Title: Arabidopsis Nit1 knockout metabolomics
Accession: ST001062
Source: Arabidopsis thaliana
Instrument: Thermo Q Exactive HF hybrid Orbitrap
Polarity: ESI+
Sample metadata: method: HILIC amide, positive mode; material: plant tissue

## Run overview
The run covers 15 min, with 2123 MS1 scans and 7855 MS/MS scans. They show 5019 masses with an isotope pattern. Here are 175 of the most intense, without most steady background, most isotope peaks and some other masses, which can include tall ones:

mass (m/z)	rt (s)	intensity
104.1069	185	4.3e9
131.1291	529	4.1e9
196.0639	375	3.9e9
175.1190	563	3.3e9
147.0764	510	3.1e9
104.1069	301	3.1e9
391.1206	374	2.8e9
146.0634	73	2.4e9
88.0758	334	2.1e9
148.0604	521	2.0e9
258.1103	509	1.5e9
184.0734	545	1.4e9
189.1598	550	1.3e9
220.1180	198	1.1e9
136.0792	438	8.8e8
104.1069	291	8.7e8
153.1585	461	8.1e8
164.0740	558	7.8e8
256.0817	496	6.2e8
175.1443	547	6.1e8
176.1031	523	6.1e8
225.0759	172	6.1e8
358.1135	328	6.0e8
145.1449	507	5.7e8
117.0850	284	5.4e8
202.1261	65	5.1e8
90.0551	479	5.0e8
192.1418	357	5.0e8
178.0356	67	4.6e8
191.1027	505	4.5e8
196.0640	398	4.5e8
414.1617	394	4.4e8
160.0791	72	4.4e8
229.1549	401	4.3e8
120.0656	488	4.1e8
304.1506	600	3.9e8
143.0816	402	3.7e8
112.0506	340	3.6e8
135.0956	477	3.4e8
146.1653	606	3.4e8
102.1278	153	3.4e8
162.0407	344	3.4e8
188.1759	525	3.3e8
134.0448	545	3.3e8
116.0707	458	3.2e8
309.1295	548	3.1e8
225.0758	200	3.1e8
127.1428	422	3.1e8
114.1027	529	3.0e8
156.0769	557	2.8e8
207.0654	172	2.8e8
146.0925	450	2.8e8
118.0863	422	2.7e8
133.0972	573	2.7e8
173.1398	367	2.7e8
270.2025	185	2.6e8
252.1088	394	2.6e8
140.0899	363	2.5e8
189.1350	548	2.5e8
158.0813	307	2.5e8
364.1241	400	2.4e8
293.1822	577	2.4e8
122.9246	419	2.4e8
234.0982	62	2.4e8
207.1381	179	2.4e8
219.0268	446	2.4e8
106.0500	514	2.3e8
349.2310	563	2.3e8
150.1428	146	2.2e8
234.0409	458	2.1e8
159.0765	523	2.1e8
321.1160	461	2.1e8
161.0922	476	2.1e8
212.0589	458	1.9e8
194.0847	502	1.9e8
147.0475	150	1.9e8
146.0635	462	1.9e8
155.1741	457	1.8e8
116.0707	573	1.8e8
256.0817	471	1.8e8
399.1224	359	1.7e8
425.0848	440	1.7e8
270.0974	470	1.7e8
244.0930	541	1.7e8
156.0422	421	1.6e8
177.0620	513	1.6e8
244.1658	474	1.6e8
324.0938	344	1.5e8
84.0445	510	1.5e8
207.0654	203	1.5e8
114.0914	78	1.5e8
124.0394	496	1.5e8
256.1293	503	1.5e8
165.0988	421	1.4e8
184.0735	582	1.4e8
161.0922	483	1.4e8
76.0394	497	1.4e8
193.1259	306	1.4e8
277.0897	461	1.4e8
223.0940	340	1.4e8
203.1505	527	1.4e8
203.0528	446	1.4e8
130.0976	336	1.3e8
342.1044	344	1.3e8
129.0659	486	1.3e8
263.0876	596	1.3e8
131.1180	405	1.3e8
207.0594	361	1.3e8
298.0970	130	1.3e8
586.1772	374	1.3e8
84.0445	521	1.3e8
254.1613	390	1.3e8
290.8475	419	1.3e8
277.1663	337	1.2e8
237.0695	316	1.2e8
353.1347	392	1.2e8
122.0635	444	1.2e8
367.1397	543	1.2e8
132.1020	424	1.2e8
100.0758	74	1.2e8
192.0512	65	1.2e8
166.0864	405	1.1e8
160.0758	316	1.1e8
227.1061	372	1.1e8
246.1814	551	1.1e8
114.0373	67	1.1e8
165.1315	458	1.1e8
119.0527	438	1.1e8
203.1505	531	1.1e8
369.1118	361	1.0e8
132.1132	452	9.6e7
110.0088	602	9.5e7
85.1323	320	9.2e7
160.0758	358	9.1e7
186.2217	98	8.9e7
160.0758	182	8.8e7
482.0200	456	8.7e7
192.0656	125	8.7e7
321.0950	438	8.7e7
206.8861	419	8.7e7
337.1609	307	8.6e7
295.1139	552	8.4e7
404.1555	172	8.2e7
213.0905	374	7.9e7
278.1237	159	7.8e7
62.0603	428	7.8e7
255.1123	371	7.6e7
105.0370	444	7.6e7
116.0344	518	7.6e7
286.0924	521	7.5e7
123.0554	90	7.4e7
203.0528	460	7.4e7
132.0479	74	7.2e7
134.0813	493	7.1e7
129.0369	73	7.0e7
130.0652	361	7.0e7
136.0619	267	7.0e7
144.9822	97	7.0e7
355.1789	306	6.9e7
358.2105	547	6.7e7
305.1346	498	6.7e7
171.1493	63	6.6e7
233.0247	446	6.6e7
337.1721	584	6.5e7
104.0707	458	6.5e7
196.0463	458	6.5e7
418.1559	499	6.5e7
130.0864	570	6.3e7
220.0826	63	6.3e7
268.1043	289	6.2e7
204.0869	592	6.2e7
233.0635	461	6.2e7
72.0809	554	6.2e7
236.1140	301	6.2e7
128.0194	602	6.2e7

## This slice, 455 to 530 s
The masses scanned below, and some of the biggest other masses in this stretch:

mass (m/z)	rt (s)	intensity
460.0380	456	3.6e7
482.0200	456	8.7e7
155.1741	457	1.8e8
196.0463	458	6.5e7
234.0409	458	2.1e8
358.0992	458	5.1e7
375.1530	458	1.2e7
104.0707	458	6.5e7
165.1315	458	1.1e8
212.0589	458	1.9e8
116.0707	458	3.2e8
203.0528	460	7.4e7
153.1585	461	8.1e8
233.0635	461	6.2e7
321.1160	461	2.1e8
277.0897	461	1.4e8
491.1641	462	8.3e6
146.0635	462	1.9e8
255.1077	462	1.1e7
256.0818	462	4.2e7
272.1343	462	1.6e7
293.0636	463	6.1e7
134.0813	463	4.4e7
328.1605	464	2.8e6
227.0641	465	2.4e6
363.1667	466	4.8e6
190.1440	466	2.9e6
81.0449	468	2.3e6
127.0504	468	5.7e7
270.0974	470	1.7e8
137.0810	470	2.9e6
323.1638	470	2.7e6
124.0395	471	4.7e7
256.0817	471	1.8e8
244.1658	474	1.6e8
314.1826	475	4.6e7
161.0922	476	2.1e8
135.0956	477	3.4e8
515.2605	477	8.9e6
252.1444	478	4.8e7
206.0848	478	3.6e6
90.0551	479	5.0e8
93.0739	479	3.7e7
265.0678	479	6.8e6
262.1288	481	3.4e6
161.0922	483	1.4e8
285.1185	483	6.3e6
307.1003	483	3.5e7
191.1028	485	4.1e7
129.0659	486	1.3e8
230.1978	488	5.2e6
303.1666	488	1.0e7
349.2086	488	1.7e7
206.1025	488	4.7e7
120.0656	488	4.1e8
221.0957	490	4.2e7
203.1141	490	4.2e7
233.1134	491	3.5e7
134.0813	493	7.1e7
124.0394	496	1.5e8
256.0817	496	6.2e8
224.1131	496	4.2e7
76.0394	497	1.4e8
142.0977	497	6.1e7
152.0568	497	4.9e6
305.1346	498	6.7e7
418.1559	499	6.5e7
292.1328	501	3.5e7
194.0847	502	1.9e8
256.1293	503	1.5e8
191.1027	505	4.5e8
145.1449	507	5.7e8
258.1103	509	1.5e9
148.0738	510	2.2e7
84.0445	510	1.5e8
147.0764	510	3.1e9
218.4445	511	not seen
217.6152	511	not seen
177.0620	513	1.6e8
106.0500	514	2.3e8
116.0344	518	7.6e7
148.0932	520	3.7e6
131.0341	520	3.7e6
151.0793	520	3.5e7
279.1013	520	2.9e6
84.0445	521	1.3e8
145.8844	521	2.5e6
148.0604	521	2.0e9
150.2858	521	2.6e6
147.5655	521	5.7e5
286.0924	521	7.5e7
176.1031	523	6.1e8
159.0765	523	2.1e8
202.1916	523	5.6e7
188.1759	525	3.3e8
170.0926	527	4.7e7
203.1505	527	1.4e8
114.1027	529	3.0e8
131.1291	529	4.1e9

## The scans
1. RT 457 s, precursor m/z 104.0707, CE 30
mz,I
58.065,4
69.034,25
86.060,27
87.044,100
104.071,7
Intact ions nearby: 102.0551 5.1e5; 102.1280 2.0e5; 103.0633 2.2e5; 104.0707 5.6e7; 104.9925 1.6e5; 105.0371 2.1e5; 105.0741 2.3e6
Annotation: Composition C4H10NO2+; not identified further.
Peak formulas, by exact mass: 104.071 precursor | 87.044 C4H7O2+ (NH3 lost) | 86.060 C4H8NO+ (H2O lost) | 69.034 C4H5O+ (H2O + NH3 lost)

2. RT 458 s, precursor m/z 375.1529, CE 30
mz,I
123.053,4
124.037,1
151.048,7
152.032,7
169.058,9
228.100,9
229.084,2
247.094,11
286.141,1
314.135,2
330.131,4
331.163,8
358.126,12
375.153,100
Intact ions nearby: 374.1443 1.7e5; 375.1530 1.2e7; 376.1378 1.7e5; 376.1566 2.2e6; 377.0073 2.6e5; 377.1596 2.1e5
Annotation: Ion C17H24N2NaO6+, likely [M+Na]+ of C17H24N2O6; structure open. Likely class: Carboxylic acids and derivatives.
Peak formulas, by exact mass: 375.153 precursor | 358.126 C17H21NNaO6+ (NH3 lost) | 331.163 C16H24N2NaO4+ (CO2 lost) | 330.131 C16H21NNaO5+ (CH3NO lost) | 286.141 C15H21NNaO3+ (C2H3NO3 lost) | 247.094 C12H16NaO4+ (C5H8N2O2 lost) | 229.084 C12H14NaO3+ (C5H10N2O3 lost) | 228.100 C12H15NNaO2+ (C5H9NO4 lost) | 169.058 C5H10N2NaO3+ | 152.032 C5H7NNaO3+ | 151.048 C5H8N2NaO2+ | 124.037 C4H7NNaO2+ | 123.053 C4H8N2NaO+

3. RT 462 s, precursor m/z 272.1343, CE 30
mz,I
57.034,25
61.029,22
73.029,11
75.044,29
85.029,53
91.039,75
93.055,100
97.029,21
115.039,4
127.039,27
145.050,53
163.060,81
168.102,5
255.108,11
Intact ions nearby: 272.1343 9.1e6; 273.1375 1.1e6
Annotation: [M+NH4]+ of C9H18O8; a weak lead is 2-(alpha-galactosyl)glycerol, OCC(CO)OC1OC(CO)C(O)C(O)C1O or something close to it. Likely class: Glycerolipids.
Peak formulas, by exact mass: 255.108 C9H19O8+ (NH3 lost) | 163.060 C6H11O5+ | 145.050 C6H9O4+ | 127.039 C6H7O3+ | 115.039 C5H7O3+ | 97.029 C5H5O2+ | 93.055 C3H9O3+ (C6H13NO5 lost) | 91.039 C3H7O3+ (C6H15NO5 lost) | 85.029 C4H5O2+ | 75.044 C3H7O2+ (C6H15NO6 lost) | 73.029 C3H5O2+ | 61.029 C2H5O2+ | 57.034 C3H5O+

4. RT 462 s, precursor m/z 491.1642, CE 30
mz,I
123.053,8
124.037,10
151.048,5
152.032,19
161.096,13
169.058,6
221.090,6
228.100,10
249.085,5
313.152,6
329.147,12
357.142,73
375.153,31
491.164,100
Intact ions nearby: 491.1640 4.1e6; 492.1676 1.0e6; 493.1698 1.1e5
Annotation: Ion C21H28N2NaO10+, likely [M+Na]+ of C21H28N2O10; structure open. Likely class: Carboxylic acids and derivatives.
Peak formulas, by exact mass: 491.164 precursor | 375.153 C17H24N2NaO6+ (C4H4O4 lost) | 357.142 C17H22N2NaO5+ (C4H6O5 lost) | 329.147 C16H22N2NaO4+ (C5H6O6 lost) | 313.152 C16H22N2NaO3+ (C5H6O7 lost) | 249.085 C10H14N2NaO4+ | 228.100 C12H15NNaO2+ | 221.090 C9H14N2NaO3+ | 169.058 C5H10N2NaO3+ | 161.096 C11H13O+ | 152.032 C5H7NNaO3+ | 151.048 C5H8N2NaO2+ | 124.037 C4H7NNaO2+ | 123.053 C4H8N2NaO+

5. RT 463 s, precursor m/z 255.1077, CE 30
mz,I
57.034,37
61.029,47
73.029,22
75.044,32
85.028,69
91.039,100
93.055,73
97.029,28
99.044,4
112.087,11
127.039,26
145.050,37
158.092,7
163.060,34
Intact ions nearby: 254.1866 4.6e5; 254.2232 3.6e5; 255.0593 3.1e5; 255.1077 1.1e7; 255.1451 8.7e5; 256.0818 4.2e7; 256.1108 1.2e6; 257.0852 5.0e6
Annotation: Comes out with scan 3, and together they fit one molecule, C9H18O8, as [M+NH4]+ there and [M+H]+ here. That would make the ion C9H19O8+.
Peak formulas, by exact mass: 163.060 C6H11O5+ (C3H8O3 lost) | 145.050 C6H9O4+ | 127.039 C6H7O3+ | 99.044 C5H7O2+ | 97.029 C5H5O2+ | 93.055 C3H9O3+ (C6H10O5 lost) | 91.039 C3H7O3+ (C6H12O5 lost) | 85.028 C4H5O2+ | 75.044 C3H7O2+ (C6H12O6 lost) | 73.029 C3H5O2+ (C6H14O6 lost) | 61.029 C2H5O2+ (C7H14O6 lost) | 57.034 C3H5O+ (C6H14O7 lost)

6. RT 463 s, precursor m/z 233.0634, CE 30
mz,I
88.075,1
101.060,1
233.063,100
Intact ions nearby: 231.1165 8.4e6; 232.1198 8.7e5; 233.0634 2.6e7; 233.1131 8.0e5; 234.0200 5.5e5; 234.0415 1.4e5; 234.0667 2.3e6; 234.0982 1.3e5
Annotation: Ion C7H14NaO7+, likely [M+Na]+ of C7H14O7; structure open. Another ion of the same compound would help confirm this.
Peak formulas, by exact mass: 233.063 precursor | 101.060 C5H9O2+ (C2H5NaO5 lost)

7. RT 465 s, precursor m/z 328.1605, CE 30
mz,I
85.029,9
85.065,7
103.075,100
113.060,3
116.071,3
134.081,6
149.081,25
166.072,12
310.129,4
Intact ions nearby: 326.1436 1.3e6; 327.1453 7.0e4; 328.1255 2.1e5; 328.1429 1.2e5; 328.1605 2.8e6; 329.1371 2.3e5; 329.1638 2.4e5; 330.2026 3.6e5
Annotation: Ion C12H26NO9+, likely [M+NH4]+ of C12H22O9; structure open.
Peak formulas, by exact mass: 149.081 C6H13O4+ (C6H13NO5 lost) | 103.075 C5H11O2+ | 85.065 C5H9O+ | 85.029 C4H5O2+

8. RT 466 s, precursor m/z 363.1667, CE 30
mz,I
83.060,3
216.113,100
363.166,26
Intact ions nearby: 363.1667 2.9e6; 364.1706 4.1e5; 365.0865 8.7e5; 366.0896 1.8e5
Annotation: Ion C17H23N4O5+, likely [M+H]+ of C17H22N4O5; structure open. Likely class: Carboxylic acids and derivatives.
Peak formulas, by exact mass: 363.166 precursor | 216.113 C12H14N3O+ (C5H9NO4 lost)

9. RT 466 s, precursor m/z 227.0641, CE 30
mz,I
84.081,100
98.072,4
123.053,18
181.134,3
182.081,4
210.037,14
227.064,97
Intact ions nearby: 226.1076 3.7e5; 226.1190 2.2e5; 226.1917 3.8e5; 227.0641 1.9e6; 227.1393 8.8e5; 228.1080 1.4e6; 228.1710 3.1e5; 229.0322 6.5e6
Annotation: Ion C7H12N2NaO5+, likely [M+Na]+ of C7H12N2O5; structure open. Likely class: Carboxylic acids and derivatives.
Peak formulas, by exact mass: 227.064 precursor | 210.037 C7H9NNaO5+ (NH3 lost) | 123.053 C4H8N2NaO+ (C3H4O4 lost) | 84.081 C5H10N+ (C2H2NNaO5 lost)
Ranked candidates for C7H12N2O5 [M+Na]+: 5-amino-2-[(2-hydroxyacetyl)amino]-5-oxopentanoic acid, NC(=O)CCC(NC(=O)CO)C(=O)O (in silico): 0.19 | other: 0.81

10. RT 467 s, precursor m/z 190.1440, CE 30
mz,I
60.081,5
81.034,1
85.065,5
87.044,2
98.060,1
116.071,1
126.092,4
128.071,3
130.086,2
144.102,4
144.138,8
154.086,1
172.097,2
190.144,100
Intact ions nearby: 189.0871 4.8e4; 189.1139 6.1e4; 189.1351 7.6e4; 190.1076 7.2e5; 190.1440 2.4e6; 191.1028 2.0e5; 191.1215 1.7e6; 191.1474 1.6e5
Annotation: Composition C9H20NO3+; not identified further.
Peak formulas, by exact mass: 190.144 precursor | 144.138 C8H18NO+ (CH2O2 lost) | 144.102 C7H14NO2+ (C2H6O lost) | 130.086 C6H12NO2+ (C3H8O lost) | 128.071 C6H10NO2+ | 126.092 C7H12NO+ | 116.071 C5H10NO2+ (C4H10O lost) | 98.060 C5H8NO+ | 87.044 C4H7O2+ (C5H13NO lost) | 85.065 C5H9O+ (C4H11NO2 lost) | 81.034 C5H5O+ | 60.081 C3H10N+ (C6H10O3 lost)

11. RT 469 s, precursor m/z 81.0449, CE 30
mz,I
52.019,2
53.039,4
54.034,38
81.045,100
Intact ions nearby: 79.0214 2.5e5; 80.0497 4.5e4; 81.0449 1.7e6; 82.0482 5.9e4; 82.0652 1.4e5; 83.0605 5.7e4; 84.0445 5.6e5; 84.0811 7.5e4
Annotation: Composition C4H5N2+; not identified further. May be an in-source fragment.
Peak formulas, by exact mass: 81.045 precursor | 54.034 C3H4N+ (HCN lost) | 52.019 C3H2N+ (CH3N lost)

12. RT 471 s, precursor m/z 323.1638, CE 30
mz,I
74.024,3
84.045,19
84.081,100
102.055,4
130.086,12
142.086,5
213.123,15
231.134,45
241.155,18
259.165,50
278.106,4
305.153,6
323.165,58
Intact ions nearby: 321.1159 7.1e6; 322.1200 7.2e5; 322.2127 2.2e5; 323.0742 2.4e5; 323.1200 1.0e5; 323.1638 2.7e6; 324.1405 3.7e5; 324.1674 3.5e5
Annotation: Tentative composition C13H27N2O5S+. Likely class: Carboxylic acids and derivatives.
Peak formulas, by exact mass: 323.165 precursor | 305.153 C13H25N2O4S+ (H2O lost) | 259.165 C12H23N2O4+ (CH4OS lost) | 241.155 C12H21N2O3+ | 231.134 C10H19N2O4+ (C3H8OS lost) | 213.123 C10H17N2O3+ | 142.086 C7H12NO2+ (C6H15NO3S lost) | 130.086 C6H12NO2+ (C7H15NO3S lost) | 102.055 C4H8NO2+ | 84.081 C5H10N+ | 84.045 C4H6NO+

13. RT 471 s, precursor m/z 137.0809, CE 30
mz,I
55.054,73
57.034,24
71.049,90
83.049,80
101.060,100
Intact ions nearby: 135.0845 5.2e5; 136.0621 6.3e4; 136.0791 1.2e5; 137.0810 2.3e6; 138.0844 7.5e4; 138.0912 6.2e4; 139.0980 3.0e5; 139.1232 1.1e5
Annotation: Ion C5H13O4+, likely [M+H]+ of C5H12O4; structure open. Likely class: Organooxygen compounds.
Peak formulas, by exact mass: 101.060 C5H9O2+ (2 H2O lost) | 83.049 C5H7O+ (3 H2O lost) | 71.049 C4H7O+ | 57.034 C3H5O+ | 55.054 C4H7+
Ranked candidates for C5H12O4 [M+H]+: Pentaerythritol, OCC(CO)(CO)CO: 0.44 | 2-Methylerythritol, CC(O)(CO)C(O)CO: 0.08 | 3-(hydroxymethyl)butane-1,2,4-triol, OCC(O)C(CO)CO: 0.07 | 5-Deoxyribitol, CC(O)C(O)C(O)CO: 0.05 | 2-Deoxy-erythro-pentitol, OCCC(O)C(O)CO: 0.04 | other: 0.32

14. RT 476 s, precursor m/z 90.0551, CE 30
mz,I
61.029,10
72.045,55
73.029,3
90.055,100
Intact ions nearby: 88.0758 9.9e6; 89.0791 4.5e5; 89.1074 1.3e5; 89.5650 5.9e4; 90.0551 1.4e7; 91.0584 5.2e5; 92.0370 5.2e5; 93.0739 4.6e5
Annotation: Ion C3H8NO2+, likely [M+H]+ of C3H7NO2; structure open.
Peak formulas, by exact mass: 90.055 precursor | 73.029 C3H5O2+ (NH3 lost) | 72.045 C3H6NO+ (H2O lost) | 61.029 C2H5O2+ (CH3N lost)
Ranked candidates for C3H7NO2 [M+H]+: beta-Alanine, NCCC(=O)O: 0.12 | other: 0.88

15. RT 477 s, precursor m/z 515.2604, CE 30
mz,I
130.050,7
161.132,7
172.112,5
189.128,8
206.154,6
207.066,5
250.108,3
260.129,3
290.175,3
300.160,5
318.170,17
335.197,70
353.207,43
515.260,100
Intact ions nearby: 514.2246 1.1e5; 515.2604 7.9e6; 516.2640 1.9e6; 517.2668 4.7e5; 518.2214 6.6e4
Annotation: Tentative composition C24H39N2O10+.
Peak formulas, by exact mass: 515.260 precursor | 353.207 C18H29N2O5+ (C6H10O5 lost) | 335.197 C18H27N2O4+ (C6H12O6 lost) | 318.170 C18H24NO4+ (C6H15NO6 lost) | 290.175 C17H24NO3+ | 260.129 C15H18NO3+ | 250.108 C13H16NO4+ | 207.066 C11H11O4+ | 206.154 C13H20NO+ | 189.128 C13H17O+ | 172.112 C12H14N+ | 161.132 C12H17+ | 130.050 C5H8NO3+

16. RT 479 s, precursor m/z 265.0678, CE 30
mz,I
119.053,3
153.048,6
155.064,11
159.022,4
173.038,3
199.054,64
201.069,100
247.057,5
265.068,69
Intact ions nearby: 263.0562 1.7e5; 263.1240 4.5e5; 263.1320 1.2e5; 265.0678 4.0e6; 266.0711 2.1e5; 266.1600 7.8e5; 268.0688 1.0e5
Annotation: Ion C9H17N2O3S2+, likely [M+H]+ of C9H16N2O3S2; structure open.
Peak formulas, by exact mass: 265.068 precursor | 247.057 C9H15N2O2S2+ (H2O lost) | 201.069 C8H13N2O2S+ (CH4OS lost) | 199.054 C8H11N2O2S+ | 159.022 C5H7N2O2S+ (C4H10OS lost) | 155.064 C7H11N2S+ (C2H6O3S lost) | 153.048 C7H9N2S+
Ranked candidates for C9H16N2O3S2 [M+H]+: C[S+]([O-])CCCCNC1=NC(C(=O)O)CS1 (in silico): 0.16 | other: 0.84

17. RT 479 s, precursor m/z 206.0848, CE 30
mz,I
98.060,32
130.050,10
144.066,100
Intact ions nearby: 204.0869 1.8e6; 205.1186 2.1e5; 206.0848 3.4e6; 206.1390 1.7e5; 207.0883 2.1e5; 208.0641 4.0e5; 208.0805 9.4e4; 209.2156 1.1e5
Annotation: Composition C8H16NO3S+; not identified further. Likely class: Carboxylic acids and derivatives.
Peak formulas, by exact mass: 144.066 C6H10NO3+ (C2H6S lost) | 130.050 C5H8NO3+ (C3H8S lost) | 98.060 C5H8NO+ (C3H8O2S lost)

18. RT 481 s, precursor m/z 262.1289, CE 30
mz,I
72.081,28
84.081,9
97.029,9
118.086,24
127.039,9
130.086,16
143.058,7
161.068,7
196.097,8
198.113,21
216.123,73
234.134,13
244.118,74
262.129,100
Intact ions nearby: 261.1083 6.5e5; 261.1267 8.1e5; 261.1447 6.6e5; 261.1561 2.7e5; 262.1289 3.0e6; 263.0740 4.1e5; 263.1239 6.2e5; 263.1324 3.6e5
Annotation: Composition C11H20NO6+; not identified further. Likely class: Carboxylic acids and derivatives.
Peak formulas, by exact mass: 262.129 precursor | 244.118 C11H18NO5+ (H2O lost) | 234.134 C10H20NO5+ (CO lost) | 216.123 C10H18NO4+ (CH2O2 lost) | 198.113 C10H16NO3+ (CH2O2 + H2O lost) | 196.097 C10H14NO3+ | 130.086 C6H12NO2+ (C5H8O4 lost) | 127.039 C6H7O3+ (C5H13NO3 lost) | 118.086 C5H12NO2+ (C6H8O4 lost) | 97.029 C5H5O2+ (C6H15NO4 lost) | 84.081 C5H10N+ (C6H10O6 lost) | 72.081 C4H10N+ (C7H10O6 lost)

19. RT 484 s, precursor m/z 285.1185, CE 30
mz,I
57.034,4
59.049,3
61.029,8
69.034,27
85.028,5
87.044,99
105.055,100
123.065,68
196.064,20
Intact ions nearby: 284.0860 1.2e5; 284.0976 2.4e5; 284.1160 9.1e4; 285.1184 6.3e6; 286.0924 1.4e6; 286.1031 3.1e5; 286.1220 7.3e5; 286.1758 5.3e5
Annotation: Ion C10H21O9+, likely [M+H]+ of C10H20O9; structure open.
Peak formulas, by exact mass: 123.065 C4H11O4+ (C6H10O5 lost) | 105.055 C4H9O3+ (C6H12O6 lost) | 87.044 C4H7O2+ (C6H14O7 lost) | 85.028 C4H5O2+ | 69.034 C4H5O+ | 61.029 C2H5O2+
Ranked candidates for C10H20O9 [M+H]+: 1-o-beta-d-mannopyranosyl-d-erythritol, OCC(O)C(O)COC1OC(CO)C(O)C(O)C1O: 0.18 | OCC(O)C(CO)OC1OC(CO)C(O)C(O)C1O: 0.07 | OCC1OC(OCC(O)(CO)CO)C(O)C(O)C1O: 0.05 | other: 0.70

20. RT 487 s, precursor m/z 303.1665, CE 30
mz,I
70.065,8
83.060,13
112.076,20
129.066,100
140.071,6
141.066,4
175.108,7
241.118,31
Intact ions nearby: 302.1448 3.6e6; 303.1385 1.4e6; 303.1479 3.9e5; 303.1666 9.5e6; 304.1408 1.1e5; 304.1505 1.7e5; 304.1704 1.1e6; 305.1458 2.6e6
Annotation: Composition C12H23N4O5+; not identified further. Likely class: Carboxylic acids and derivatives.
Peak formulas, by exact mass: 241.118 C11H17N2O4+ (CH6N2O lost) | 175.108 C7H15N2O3+ (C5H8N2O2 lost) | 140.071 C7H10NO2+ (C5H13N3O3 lost) | 129.066 C5H9N2O2+ (C7H14N2O3 lost) | 112.076 C6H10NO+ (C6H13N3O4 lost) | 83.060 C4H7N2+ | 70.065 C4H8N+

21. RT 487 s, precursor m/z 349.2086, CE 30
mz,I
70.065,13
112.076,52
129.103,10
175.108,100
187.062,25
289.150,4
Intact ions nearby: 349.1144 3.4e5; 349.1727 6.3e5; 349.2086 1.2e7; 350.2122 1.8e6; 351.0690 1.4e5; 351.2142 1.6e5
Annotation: Composition C14H29N4O6+; not identified further.
Peak formulas, by exact mass: 289.150 C11H21N4O5+ (C3H8O lost) | 187.062 C9H7N4O+ | 175.108 C7H15N2O3+ (C7H14N2O3 lost) | 129.103 C6H13N2O+ | 112.076 C6H10NO+ | 70.065 C4H8N+

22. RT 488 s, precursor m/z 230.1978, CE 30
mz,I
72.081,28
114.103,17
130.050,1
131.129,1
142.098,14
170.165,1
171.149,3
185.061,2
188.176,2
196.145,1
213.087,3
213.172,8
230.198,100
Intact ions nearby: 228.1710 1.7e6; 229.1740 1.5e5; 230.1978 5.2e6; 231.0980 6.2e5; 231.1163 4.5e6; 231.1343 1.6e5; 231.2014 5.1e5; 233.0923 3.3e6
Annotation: Ion C10H24N5O+, likely [M+H]+ of C10H23N5O; structure open. Likely class: Carboxylic acids and derivatives.
Peak formulas, by exact mass: 230.198 precursor | 213.172 C10H21N4O+ (NH3 lost) | 188.176 C9H22N3O+ (CH2N2 lost) | 171.149 C9H19N2O+ (CH5N3 lost) | 170.165 C9H20N3+ (CH4N2O lost) | 142.098 C6H12N3O+ (C4H12N2 lost) | 114.103 C5H12N3+ (C5H12N2O lost) | 72.081 C4H10N+ (C6H14N4O lost)
Ranked candidates for C10H23N5O [M+H]+: CC(C)C(N)C(=O)NCCCCNC(=N)N (in silico): 0.15 | CC(C)C(NC(=O)C(N)CCCN)C(=N)N: 0.04 | N=C(NCCCCN)NCCCCNC=O (in silico): 0.03 | other: 0.78

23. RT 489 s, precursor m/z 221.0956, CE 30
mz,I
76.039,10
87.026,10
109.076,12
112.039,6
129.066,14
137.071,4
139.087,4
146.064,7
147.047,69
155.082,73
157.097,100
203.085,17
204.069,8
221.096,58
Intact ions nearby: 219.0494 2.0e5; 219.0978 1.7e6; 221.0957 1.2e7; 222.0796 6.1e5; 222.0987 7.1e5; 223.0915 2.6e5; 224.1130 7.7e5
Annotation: Ion C8H17N2O3S+, likely [M+H]+ of C8H16N2O3S; structure open.
Peak formulas, by exact mass: 221.096 precursor | 204.069 C8H14NO3S+ (NH3 lost) | 203.085 C8H15N2O2S+ (H2O lost) | 157.097 C7H13N2O2+ (CH4OS lost) | 155.082 C7H11N2O2+ | 147.047 C6H11O2S+ (C2H6N2O lost) | 146.064 C6H12NOS+ (C2H5NO2 lost) | 137.071 C7H9N2O+ | 129.066 C5H9N2O2+ (C3H8OS lost) | 112.039 C5H6NO2+ | 109.076 C6H9N2+ | 87.026 C4H7S+ (C4H10N2O3 lost) | 76.039 C2H6NO2+ (C6H11NOS lost)

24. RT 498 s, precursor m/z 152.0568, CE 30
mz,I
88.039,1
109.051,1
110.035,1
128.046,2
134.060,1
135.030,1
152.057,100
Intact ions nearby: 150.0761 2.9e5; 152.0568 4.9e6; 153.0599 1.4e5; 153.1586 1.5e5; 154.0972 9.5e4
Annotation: Composition C5H6N5O+; not identified further. Likely class: Imidazopyrimidines.
Peak formulas, by exact mass: 152.057 precursor | 135.030 C5H3N4O+ (NH3 lost) | 110.035 C4H4N3O+ (CH2N2 lost) | 109.051 C4H5N4+ (HNCO lost)

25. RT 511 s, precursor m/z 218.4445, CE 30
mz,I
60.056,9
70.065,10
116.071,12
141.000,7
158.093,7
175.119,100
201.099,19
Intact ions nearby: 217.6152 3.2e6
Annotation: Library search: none. No confident formula.

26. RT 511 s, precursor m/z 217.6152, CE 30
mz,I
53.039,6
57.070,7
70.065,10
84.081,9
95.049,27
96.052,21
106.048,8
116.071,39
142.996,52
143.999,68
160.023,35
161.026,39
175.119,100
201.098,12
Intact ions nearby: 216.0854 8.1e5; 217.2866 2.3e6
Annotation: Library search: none. No confident formula.

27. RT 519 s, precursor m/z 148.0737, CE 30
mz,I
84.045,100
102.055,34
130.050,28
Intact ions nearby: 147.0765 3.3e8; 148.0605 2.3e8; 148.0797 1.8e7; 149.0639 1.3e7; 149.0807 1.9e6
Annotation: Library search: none. No confident formula. Low-mass fragments fit 102.055 C4H8NO2+, 84.045 C4H6NO+. Possible markers: 84.045 (glutamate or glutamine fragment). The spectrum may be mixed.

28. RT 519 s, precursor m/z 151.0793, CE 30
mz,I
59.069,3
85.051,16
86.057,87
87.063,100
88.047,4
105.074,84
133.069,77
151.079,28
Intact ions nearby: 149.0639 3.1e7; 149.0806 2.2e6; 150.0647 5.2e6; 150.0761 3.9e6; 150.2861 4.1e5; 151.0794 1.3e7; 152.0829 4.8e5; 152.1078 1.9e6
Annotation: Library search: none. No confident formula. Precursor loses H2O to 133.069, CH2O2 to 105.074, CH2O2 + H2O to 87.063.

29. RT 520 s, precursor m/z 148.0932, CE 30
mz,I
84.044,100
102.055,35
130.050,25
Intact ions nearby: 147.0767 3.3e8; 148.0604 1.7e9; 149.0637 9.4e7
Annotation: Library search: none. No confident formula. The spectrum may be mixed.

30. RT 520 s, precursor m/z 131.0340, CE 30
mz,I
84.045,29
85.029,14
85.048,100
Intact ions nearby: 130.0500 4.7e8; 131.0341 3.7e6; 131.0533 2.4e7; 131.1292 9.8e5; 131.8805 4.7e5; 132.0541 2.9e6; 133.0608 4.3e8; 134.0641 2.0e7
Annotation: Ion C5H7O4+, likely [M+H]+ of C5H6O4; structure open. Much of the strong signal is not assigned to this ion. The spectrum may be mixed.

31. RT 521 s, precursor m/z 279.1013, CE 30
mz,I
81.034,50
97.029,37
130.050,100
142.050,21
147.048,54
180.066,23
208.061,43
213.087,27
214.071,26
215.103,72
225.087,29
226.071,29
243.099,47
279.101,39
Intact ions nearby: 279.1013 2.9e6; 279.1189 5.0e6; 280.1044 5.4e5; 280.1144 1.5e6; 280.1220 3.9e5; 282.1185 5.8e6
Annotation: Ion C10H19N2O5S+, likely [M+H]+ of C10H18N2O5S; structure open. This scan alone may not settle the call. The spectrum may be mixed.
Peak formulas, by exact mass: 279.101 precursor | 243.099 C10H15N2O5+ | 225.087 C10H13N2O4+ | 215.103 C9H15N2O4+ (CH4OS lost) | 214.071 C9H12NO5+ | 213.087 C9H13N2O4+ | 180.066 C9H10NO3+ | 147.048 C6H11O2S+ (C4H8N2O3 lost) | 142.050 C6H8NO3+ (C4H11NO2S lost) | 130.050 C5H8NO3+ (C5H11NO2S lost) | 97.029 C5H5O2+ (C5H14N2O3S lost) | 81.034 C5H5O+ (C5H14N2O4S lost)

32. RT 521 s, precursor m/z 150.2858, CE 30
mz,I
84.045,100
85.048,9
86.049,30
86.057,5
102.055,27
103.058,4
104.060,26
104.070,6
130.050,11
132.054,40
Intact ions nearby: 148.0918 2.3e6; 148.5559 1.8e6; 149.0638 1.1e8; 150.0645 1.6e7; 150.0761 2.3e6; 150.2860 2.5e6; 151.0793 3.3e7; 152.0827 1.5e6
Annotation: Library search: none. No confident formula. The spectrum may be mixed.

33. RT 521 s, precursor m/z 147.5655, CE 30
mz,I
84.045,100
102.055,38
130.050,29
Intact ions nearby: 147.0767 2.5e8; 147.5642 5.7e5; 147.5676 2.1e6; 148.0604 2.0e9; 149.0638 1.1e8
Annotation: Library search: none. No confident formula. The spectrum may be mixed.

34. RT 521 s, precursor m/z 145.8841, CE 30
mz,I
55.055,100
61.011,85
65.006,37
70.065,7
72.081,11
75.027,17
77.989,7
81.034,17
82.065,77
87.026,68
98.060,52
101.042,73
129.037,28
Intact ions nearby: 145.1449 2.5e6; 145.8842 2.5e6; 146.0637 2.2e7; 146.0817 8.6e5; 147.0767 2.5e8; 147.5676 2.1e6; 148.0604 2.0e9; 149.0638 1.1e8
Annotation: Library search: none. No confident formula. The spectrum may be mixed.

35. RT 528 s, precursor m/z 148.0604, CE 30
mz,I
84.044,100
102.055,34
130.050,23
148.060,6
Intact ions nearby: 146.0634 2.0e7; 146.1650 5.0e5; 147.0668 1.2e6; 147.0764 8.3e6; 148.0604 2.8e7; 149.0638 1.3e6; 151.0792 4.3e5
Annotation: [M+H]+ of C5H9NO4: glutamic acid, NC(CCC(=O)O)C(=O)O. Likely class: Carboxylic acids and derivatives.
Peak formulas, by exact mass: 148.060 precursor | 130.050 C5H8NO3+ (H2O lost) | 102.055 C4H8NO2+ (CH2O2 lost) | 84.044 C4H6NO+ (CH2O2 + H2O lost)
Ranked candidates for C5H9NO4 [M+H]+: glutamic acid, NC(CCC(=O)O)C(=O)O: 0.94 | other: 0.06

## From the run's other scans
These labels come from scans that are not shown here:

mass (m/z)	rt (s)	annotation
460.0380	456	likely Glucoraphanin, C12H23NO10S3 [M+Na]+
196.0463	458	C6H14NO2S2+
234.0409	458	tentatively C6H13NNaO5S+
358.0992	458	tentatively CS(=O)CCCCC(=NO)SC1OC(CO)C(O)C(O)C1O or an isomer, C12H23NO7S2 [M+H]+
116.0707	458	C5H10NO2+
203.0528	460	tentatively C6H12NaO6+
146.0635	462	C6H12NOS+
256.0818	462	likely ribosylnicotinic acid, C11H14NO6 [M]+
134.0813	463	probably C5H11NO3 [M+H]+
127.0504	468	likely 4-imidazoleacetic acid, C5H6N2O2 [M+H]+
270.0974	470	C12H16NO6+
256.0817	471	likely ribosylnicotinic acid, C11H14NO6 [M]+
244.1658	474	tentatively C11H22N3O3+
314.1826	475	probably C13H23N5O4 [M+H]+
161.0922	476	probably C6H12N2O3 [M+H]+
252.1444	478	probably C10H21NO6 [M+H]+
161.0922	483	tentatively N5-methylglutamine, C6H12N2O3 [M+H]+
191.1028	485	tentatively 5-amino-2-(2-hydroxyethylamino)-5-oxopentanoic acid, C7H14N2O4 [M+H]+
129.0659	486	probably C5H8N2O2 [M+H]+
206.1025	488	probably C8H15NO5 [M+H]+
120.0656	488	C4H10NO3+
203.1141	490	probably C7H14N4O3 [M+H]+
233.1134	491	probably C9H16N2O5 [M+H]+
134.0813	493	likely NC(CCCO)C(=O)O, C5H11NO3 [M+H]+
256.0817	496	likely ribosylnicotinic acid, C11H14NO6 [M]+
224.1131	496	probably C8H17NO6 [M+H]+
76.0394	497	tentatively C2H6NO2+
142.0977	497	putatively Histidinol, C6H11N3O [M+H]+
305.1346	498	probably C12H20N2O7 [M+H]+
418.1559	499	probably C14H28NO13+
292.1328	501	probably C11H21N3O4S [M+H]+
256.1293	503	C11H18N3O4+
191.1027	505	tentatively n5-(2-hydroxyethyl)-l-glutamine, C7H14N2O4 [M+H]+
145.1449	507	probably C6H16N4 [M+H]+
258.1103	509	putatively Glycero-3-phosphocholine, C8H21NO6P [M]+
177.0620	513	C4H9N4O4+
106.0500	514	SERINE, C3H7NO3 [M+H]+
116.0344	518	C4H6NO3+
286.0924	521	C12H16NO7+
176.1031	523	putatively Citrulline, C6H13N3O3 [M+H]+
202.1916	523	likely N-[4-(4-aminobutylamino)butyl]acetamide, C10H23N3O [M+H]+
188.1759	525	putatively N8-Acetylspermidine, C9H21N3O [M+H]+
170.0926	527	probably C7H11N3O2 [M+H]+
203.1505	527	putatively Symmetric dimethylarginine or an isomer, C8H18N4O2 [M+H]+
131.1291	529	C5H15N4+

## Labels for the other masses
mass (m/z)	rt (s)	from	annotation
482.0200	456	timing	probably [M+2Na-H]+ of the molecule that gives 460.0380 (likely Glucoraphanin)
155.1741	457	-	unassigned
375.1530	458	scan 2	probably C17H24N2O6 [M+Na]+
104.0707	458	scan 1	C4H10NO2+
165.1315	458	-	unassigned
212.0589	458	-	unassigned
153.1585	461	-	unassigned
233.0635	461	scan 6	probably C7H14O7 [M+Na]+
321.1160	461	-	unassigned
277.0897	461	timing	probably [M+Na]+ of the molecule that gives 272.1343 (tentatively 2-(alpha-galactosyl)glycerol or an isomer)
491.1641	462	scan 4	probably C21H28N2O10 [M+Na]+
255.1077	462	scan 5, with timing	probably [M+H]+ of the molecule that gives 272.1343 (tentatively 2-(alpha-galactosyl)glycerol or an isomer)
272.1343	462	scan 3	tentatively 2-(alpha-galactosyl)glycerol or an isomer, C9H18O8 [M+NH4]+
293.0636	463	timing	probably [M+K]+ of the molecule that gives 272.1343 (tentatively 2-(alpha-galactosyl)glycerol or an isomer)
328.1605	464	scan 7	probably C12H22O9 [M+NH4]+
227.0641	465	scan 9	probably C7H12N2O5 [M+Na]+
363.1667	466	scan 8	probably C17H22N4O5 [M+H]+
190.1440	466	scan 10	C9H20NO3+
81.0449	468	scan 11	C4H5N2+
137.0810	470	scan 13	probably C5H12O4 [M+H]+
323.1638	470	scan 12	tentatively C13H27N2O5S+
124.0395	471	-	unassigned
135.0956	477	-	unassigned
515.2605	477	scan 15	tentatively C24H39N2O10+
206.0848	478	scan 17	C8H16NO3S+
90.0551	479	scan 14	probably C3H7NO2 [M+H]+
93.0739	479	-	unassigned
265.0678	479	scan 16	probably C9H16N2O3S2 [M+H]+
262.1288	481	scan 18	C11H20NO6+
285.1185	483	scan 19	probably C10H20O9 [M+H]+
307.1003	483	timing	probably [M+Na]+ of the molecule that gives 285.1185 (C10H20O9)
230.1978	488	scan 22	probably C10H23N5O [M+H]+
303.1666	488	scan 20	C12H23N4O5+
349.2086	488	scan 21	C14H29N4O6+
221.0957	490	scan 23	probably C8H16N2O3S [M+H]+
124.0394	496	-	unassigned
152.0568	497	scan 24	C5H6N5O+
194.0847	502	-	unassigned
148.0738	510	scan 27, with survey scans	probably an isotope peak of 147.0764
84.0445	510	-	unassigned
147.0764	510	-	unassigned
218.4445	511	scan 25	unassigned
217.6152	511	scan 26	unassigned
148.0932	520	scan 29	unassigned
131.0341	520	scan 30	probably C5H6O4 [M+H]+ (the spectrum may be mixed)
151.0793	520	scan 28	unassigned
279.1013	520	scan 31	probably C10H18N2O5S [M+H]+ (the spectrum may be mixed)
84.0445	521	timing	probably an in-source fragment of the molecule that gives 148.0604 (glutamic acid)
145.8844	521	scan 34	unassigned
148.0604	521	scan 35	glutamic acid, C5H9NO4 [M+H]+
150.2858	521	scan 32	unassigned
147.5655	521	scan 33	unassigned
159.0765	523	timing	probably [M+H-NH3]+ of the molecule that gives 176.1031 (putatively Citrulline)
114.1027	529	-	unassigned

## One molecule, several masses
- At 456 s, 2 masses probably come from one molecule, likely Glucoraphanin (C12H23NO10S3): 460.0380 [M+Na]+ and 482.0200 [M+2Na-H]+.
- At 462 s, 4 masses probably come from one molecule, tentatively 2-(alpha-galactosyl)glycerol or an isomer (C9H18O8): 272.1343 [M+NH4]+, 255.1077 [M+H]+, 277.0897 [M+Na]+ and 293.0636 [M+K]+.
- At 483 s, 2 masses probably come from one molecule, C10H20O9: 285.1185 [M+H]+ and 307.1003 [M+Na]+.
- At 521 s, 2 masses probably come from one molecule, glutamic acid (C5H9NO4): 148.0604 [M+H]+ and 84.0445 fragment.
- At 523 s, 2 masses probably come from one molecule, putatively Citrulline (C6H13N3O3): 176.1031 [M+H]+ and 159.0765 [M+H-NH3]+.